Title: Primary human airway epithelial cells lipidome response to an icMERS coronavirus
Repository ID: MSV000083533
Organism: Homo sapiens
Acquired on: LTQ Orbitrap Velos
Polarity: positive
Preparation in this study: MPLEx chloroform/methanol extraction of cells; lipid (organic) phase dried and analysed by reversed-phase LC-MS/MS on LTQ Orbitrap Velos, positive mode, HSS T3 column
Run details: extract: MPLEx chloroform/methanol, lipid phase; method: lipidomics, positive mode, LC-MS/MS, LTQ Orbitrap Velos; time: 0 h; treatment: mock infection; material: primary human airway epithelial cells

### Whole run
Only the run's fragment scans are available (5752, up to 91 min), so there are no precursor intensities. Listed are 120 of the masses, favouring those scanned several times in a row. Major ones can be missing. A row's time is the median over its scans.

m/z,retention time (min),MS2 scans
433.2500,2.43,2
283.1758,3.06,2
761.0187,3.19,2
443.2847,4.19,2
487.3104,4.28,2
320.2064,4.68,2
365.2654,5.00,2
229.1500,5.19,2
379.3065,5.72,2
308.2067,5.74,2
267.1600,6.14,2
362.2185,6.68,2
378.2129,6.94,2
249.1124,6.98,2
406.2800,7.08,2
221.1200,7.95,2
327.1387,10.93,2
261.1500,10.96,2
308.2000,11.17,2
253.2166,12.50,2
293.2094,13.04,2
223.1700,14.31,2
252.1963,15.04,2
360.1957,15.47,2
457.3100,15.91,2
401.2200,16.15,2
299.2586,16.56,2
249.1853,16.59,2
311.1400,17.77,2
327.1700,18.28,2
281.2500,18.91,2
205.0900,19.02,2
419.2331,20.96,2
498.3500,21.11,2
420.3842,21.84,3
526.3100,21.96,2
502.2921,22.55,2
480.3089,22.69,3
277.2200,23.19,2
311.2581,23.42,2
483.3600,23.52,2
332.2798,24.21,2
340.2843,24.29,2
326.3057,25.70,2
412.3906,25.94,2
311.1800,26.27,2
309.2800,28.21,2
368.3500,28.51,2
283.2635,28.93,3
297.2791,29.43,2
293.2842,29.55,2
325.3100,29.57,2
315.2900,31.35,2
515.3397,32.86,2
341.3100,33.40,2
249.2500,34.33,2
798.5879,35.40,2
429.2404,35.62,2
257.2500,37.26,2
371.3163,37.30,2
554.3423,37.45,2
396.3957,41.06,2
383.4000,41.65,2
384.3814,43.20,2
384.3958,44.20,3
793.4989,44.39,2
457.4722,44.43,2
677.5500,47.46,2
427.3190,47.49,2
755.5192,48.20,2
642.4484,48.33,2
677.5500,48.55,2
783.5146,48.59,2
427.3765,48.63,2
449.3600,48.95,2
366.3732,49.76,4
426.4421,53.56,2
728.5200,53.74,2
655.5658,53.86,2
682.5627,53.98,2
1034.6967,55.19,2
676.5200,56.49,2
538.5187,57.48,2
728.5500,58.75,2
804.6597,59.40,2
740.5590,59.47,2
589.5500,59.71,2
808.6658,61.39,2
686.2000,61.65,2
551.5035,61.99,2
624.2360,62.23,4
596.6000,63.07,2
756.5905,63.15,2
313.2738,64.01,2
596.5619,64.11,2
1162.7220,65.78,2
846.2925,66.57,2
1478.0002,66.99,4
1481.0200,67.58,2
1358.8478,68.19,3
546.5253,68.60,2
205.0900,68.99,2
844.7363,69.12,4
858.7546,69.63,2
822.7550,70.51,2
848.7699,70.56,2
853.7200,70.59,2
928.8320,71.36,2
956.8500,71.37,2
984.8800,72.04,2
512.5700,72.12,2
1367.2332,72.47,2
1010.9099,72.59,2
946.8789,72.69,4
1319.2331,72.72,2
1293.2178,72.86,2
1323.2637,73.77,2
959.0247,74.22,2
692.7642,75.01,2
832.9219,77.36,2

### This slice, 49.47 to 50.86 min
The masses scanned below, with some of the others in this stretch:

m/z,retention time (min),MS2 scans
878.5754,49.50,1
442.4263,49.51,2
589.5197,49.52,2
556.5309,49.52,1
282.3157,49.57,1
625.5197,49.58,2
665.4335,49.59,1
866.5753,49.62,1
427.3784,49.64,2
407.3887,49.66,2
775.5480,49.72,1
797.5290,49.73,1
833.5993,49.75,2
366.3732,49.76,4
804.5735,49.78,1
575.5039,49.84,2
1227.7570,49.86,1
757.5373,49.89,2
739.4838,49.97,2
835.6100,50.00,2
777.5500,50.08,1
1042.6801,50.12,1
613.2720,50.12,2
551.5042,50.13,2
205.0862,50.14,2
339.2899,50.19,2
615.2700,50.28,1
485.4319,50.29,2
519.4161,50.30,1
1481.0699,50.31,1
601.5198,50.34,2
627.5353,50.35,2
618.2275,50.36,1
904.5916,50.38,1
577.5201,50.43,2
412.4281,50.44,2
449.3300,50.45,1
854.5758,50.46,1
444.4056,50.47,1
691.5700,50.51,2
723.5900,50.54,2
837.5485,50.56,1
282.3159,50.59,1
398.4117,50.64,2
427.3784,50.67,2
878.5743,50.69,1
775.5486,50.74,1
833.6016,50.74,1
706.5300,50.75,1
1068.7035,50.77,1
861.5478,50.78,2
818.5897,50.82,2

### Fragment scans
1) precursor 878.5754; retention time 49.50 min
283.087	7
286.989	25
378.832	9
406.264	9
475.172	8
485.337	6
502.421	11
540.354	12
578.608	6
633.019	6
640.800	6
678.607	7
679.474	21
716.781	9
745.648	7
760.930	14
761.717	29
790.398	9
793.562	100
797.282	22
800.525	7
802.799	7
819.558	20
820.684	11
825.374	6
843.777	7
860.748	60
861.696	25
Tentative composition C45H85NO13P+.

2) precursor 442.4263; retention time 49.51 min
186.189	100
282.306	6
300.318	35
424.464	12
Tentative composition C27H56NO3+. Much of the strong signal is not assigned to this ion.

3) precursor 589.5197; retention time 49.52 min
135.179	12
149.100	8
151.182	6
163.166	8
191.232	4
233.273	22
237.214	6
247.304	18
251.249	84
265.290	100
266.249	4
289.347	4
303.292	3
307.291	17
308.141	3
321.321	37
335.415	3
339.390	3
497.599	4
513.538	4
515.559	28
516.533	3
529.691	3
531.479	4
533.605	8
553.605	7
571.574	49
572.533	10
Tentative composition C38H69O4+.

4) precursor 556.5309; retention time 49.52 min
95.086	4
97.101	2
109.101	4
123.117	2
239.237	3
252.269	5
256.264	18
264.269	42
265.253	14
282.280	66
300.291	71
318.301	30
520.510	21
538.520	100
Ion C34H70NO4+, likely [M+H]+ of C34H69NO4; structure open. Likely class: Sphingolipids.
Peaks:
  538.520: C34H68NO3+ loss of H2O
  520.510: C34H66NO2+ loss of 2 H2O
  318.301: C18H40NO3+
  300.291: C18H38NO2+
  282.280: C18H36NO+
  265.253: C18H33O+
  264.269: C18H34N+
  256.264: C16H34NO+
  252.269: C17H34N+

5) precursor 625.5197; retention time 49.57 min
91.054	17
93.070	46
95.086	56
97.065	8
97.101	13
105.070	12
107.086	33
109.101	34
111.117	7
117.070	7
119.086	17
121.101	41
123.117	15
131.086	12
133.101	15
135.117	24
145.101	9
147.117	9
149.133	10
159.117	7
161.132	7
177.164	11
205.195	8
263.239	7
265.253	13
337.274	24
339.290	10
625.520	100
Ion C41H69O4+, likely [M+H-H2O]+ of C41H70O5; structure open. Likely class: Glycerolipids.
Peaks:
  625.520: C41H69O4+ precursor
  339.290: C21H39O3+
  337.274: C21H37O3+
  265.253: C18H33O+
  263.239: C18H31O+
  205.195: C15H25+
  177.164: C13H21+
  161.132: C12H17+
  159.117: C12H15+
  149.133: C11H17+
  147.117: C11H15+
  145.101: C11H13+
  135.117: C10H15+
  133.101: C10H13+
  131.086: C10H11+
  123.117: C9H15+
  121.101: C9H13+
  119.086: C9H11+
  117.070: C9H9+
  111.117: C8H15+
  109.101: C8H13+
  107.086: C8H11+
  105.070: C8H9+
  97.101: C7H13+
  97.065: C6H9O+
  95.086: C7H11+
  93.070: C7H9+
  91.054: C7H7+

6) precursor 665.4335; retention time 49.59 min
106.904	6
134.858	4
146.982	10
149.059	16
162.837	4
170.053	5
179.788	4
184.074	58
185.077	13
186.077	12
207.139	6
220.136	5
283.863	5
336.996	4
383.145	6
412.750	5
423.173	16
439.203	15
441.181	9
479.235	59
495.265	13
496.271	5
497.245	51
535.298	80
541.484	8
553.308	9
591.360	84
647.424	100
Neutral losses: H2O to 647.424. Tentative formulas, best first: C43H57N2O4+, score 0.41.

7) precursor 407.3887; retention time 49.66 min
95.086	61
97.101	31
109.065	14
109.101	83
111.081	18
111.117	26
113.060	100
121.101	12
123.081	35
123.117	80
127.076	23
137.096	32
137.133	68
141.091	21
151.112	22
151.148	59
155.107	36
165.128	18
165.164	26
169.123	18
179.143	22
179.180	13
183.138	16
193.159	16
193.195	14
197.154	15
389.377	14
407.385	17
Ion formula C27H51O2+; adduct and structure open.
Peaks:
  407.385: C27H51O2+ precursor
  389.377: C27H49O+ loss of H2O
  197.154: C12H21O2+
  193.195: C14H25+
  193.159: C13H21O+
  183.138: C11H19O2+
  179.180: C13H23+
  179.143: C12H19O+
  169.123: C10H17O2+
  165.164: C12H21+
  165.128: C11H17O+
  155.107: C9H15O2+
  151.148: C11H19+
  151.112: C10H15O+
  141.091: C8H13O2+
  137.133: C10H17+
  137.096: C9H13O+
  127.076: C7H11O2+
  123.117: C9H15+
  123.081: C8H11O+
  121.101: C9H13+
  113.060: C6H9O2+
  111.117: C8H15+
  111.081: C7H11O+
  109.101: C8H13+
  109.065: C7H9O+
  97.101: C7H13+
  95.086: C7H11+

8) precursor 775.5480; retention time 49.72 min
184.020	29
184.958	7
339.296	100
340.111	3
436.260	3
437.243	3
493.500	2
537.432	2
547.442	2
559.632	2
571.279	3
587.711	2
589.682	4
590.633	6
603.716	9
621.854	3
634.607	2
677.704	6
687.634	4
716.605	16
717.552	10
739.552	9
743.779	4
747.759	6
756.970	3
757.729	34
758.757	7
Tentative composition C42H80O10P+. Much of the strong signal is not assigned to this ion.

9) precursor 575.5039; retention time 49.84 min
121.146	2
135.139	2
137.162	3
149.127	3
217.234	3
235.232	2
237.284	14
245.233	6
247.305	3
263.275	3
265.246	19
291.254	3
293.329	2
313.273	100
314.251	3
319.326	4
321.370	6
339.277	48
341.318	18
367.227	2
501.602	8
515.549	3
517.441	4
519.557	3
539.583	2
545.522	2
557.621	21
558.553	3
Tentative composition C37H67O4+.

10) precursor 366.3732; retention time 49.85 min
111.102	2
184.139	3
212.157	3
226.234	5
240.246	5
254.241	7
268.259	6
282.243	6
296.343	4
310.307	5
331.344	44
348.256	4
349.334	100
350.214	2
Tentative composition C24H48NO+.

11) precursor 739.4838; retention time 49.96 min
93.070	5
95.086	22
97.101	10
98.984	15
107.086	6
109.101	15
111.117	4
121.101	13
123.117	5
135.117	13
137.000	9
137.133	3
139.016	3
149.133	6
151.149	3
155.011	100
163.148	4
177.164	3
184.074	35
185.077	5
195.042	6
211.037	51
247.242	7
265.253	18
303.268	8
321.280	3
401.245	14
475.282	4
Low-mass fragments fit 149.133 C11H17+, 135.117 C10H15+, 123.117 C9H15+, 121.101 C9H13+, 109.101 C8H13+, 107.086 C8H11+, 97.101 C7H13+, 95.086 C7H11+, 93.070 C7H9+.

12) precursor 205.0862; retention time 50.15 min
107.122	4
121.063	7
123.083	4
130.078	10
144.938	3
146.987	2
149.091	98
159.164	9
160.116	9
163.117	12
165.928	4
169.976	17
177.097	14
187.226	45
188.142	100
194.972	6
Tentative composition C12H13O3+. This scan alone may not settle the call. Much of the strong signal is not assigned to this ion.

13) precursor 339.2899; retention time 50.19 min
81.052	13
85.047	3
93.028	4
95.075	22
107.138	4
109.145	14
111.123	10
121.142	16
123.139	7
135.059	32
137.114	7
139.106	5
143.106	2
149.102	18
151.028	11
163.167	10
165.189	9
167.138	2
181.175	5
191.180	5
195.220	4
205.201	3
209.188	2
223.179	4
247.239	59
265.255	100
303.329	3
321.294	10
Ion formula C21H39O3+; adduct and structure open. This scan alone may not settle the call.

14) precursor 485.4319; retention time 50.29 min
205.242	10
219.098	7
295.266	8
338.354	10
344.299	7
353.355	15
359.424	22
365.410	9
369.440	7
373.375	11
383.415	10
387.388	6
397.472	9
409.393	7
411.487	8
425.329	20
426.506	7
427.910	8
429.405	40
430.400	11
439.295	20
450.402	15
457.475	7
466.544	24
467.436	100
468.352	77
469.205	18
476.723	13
Tentative composition C28H57N2O4+. This scan alone may not settle the call.

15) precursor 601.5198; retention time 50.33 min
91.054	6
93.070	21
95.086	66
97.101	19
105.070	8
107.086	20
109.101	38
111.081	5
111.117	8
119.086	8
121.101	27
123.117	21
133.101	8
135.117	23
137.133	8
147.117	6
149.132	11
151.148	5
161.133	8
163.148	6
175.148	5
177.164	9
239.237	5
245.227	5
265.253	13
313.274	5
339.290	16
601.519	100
Ion C39H69O4+, likely [M+H-H2O]+ of C39H70O5; structure open.
Peaks:
  601.519: C39H69O4+ precursor
  339.290: C21H39O3+
  313.274: C19H37O3+
  265.253: C18H33O+
  245.227: C18H29+
  239.237: C16H31O+
  177.164: C13H21+
  175.148: C13H19+
  163.148: C12H19+
  161.133: C12H17+
  151.148: C11H19+
  149.132: C11H17+
  147.117: C11H15+
  137.133: C10H17+
  135.117: C10H15+
  133.101: C10H13+
  123.117: C9H15+
  121.101: C9H13+
  119.086: C9H11+
  111.117: C8H15+
  111.081: C7H11O+
  109.101: C8H13+
  107.086: C8H11+
  105.070: C8H9+
  97.101: C7H13+
  95.086: C7H11+
  93.070: C7H9+
  91.054: C7H7+

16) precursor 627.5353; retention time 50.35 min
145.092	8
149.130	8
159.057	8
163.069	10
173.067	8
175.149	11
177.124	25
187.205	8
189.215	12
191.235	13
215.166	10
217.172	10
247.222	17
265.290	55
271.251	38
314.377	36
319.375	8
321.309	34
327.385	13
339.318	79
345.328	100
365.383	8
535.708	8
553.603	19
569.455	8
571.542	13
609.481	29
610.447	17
Ion formula C41H71O4+; adduct and structure open. This scan alone may not settle the call.

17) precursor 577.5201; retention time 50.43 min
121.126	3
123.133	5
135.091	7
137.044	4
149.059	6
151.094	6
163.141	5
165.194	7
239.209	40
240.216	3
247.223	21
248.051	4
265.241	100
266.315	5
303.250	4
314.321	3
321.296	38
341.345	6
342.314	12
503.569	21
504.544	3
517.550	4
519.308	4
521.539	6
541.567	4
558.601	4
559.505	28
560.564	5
Ion formula C37H69O4+; adduct and structure open. This scan alone may not settle the call.

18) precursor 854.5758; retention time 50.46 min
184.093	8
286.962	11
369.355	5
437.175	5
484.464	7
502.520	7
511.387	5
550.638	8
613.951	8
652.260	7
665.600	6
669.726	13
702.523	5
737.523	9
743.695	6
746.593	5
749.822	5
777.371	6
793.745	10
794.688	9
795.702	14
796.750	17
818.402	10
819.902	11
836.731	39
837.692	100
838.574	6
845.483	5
Tentative composition C43H85NO13P+. Another ion of the same compound would help confirm this. Much of the strong signal is not assigned to this ion.

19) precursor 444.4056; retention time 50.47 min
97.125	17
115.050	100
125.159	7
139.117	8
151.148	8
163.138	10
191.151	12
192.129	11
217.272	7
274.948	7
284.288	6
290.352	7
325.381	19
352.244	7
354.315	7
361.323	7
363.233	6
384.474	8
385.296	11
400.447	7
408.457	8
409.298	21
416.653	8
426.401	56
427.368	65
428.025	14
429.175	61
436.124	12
Tentative composition C26H54NO4+.

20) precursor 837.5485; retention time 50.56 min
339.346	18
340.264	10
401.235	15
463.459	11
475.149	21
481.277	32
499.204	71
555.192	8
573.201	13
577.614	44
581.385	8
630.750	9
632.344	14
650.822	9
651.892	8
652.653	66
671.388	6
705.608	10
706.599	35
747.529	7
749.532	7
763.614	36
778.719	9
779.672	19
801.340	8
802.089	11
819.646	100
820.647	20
Tentative composition C43H82O13P+. Another ion of the same compound would help confirm this. Much of the strong signal is not assigned to this ion.

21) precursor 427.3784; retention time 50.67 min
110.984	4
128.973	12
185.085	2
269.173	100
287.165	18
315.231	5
Ion formula C26H51O4+; adduct and structure open. This scan alone may not settle the call. Much of the strong signal is not assigned to this ion.

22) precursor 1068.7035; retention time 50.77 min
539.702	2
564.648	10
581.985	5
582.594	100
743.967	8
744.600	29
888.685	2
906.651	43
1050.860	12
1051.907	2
Neutral losses: C6H10O5 to 906.651, C12H20O10 to 744.600.

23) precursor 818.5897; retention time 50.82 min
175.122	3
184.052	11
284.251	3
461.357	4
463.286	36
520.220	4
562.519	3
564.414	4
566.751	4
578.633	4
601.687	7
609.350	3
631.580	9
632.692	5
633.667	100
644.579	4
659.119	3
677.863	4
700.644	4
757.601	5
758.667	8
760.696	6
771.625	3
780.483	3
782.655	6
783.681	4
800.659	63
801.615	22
Tentative composition C44H85NO10P+. Much of the strong signal is not assigned to this ion.

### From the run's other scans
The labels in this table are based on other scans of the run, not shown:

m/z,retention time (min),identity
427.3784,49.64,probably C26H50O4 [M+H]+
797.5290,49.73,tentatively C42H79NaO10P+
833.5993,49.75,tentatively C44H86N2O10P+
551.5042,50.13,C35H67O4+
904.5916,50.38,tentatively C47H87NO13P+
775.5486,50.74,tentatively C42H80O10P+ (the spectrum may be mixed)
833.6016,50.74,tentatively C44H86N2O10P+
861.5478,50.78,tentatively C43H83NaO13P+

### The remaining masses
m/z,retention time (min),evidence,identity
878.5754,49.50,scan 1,tentatively C45H85NO13P+
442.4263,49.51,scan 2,tentatively C27H56NO3+ (the spectrum may be mixed)
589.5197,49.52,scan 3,tentatively C38H69O4+
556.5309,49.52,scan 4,probably C34H69NO4 [M+H]+
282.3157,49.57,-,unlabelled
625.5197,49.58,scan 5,probably C41H70O5 [M+H-H2O]+
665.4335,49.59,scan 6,unlabelled
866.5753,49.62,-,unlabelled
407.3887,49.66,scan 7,C27H51O2+
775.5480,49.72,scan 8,tentatively C42H80O10P+ (the spectrum may be mixed)
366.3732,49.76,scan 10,tentatively C24H48NO+
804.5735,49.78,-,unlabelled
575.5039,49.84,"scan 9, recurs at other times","tentatively C37H67O4+ (perhaps background, or a peak's tail)"
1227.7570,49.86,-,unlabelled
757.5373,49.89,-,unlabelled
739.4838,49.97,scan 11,unlabelled
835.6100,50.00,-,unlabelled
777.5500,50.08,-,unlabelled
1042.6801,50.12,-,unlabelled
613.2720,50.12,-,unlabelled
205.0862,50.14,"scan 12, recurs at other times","tentatively C12H13O3+ (the spectrum may be mixed) (perhaps background, or a peak's tail)"
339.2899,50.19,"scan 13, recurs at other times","probably C21H39O3+ (perhaps background, or a peak's tail)"
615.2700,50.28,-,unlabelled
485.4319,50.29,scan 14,tentatively C28H57N2O4+
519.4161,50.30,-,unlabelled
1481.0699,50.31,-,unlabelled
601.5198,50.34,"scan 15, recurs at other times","probably C39H70O5 [M+H-H2O]+ (perhaps background, or a peak's tail)"
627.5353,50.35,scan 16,probably C41H71O4+
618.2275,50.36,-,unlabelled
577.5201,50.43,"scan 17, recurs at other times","probably C37H69O4+ (perhaps background, or a peak's tail)"
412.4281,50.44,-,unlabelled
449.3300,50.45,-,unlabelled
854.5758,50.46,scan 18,tentatively C43H85NO13P+ (the spectrum may be mixed)
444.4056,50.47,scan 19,tentatively C26H54NO4+
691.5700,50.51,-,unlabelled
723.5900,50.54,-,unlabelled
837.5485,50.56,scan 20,tentatively C43H82O13P+ (the spectrum may be mixed)
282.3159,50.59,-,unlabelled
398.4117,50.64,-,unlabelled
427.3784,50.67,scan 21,probably C26H51O4+ (the spectrum may be mixed)
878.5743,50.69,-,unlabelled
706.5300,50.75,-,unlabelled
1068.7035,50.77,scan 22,unlabelled
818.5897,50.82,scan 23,tentatively C44H85NO10P+ (the spectrum may be mixed)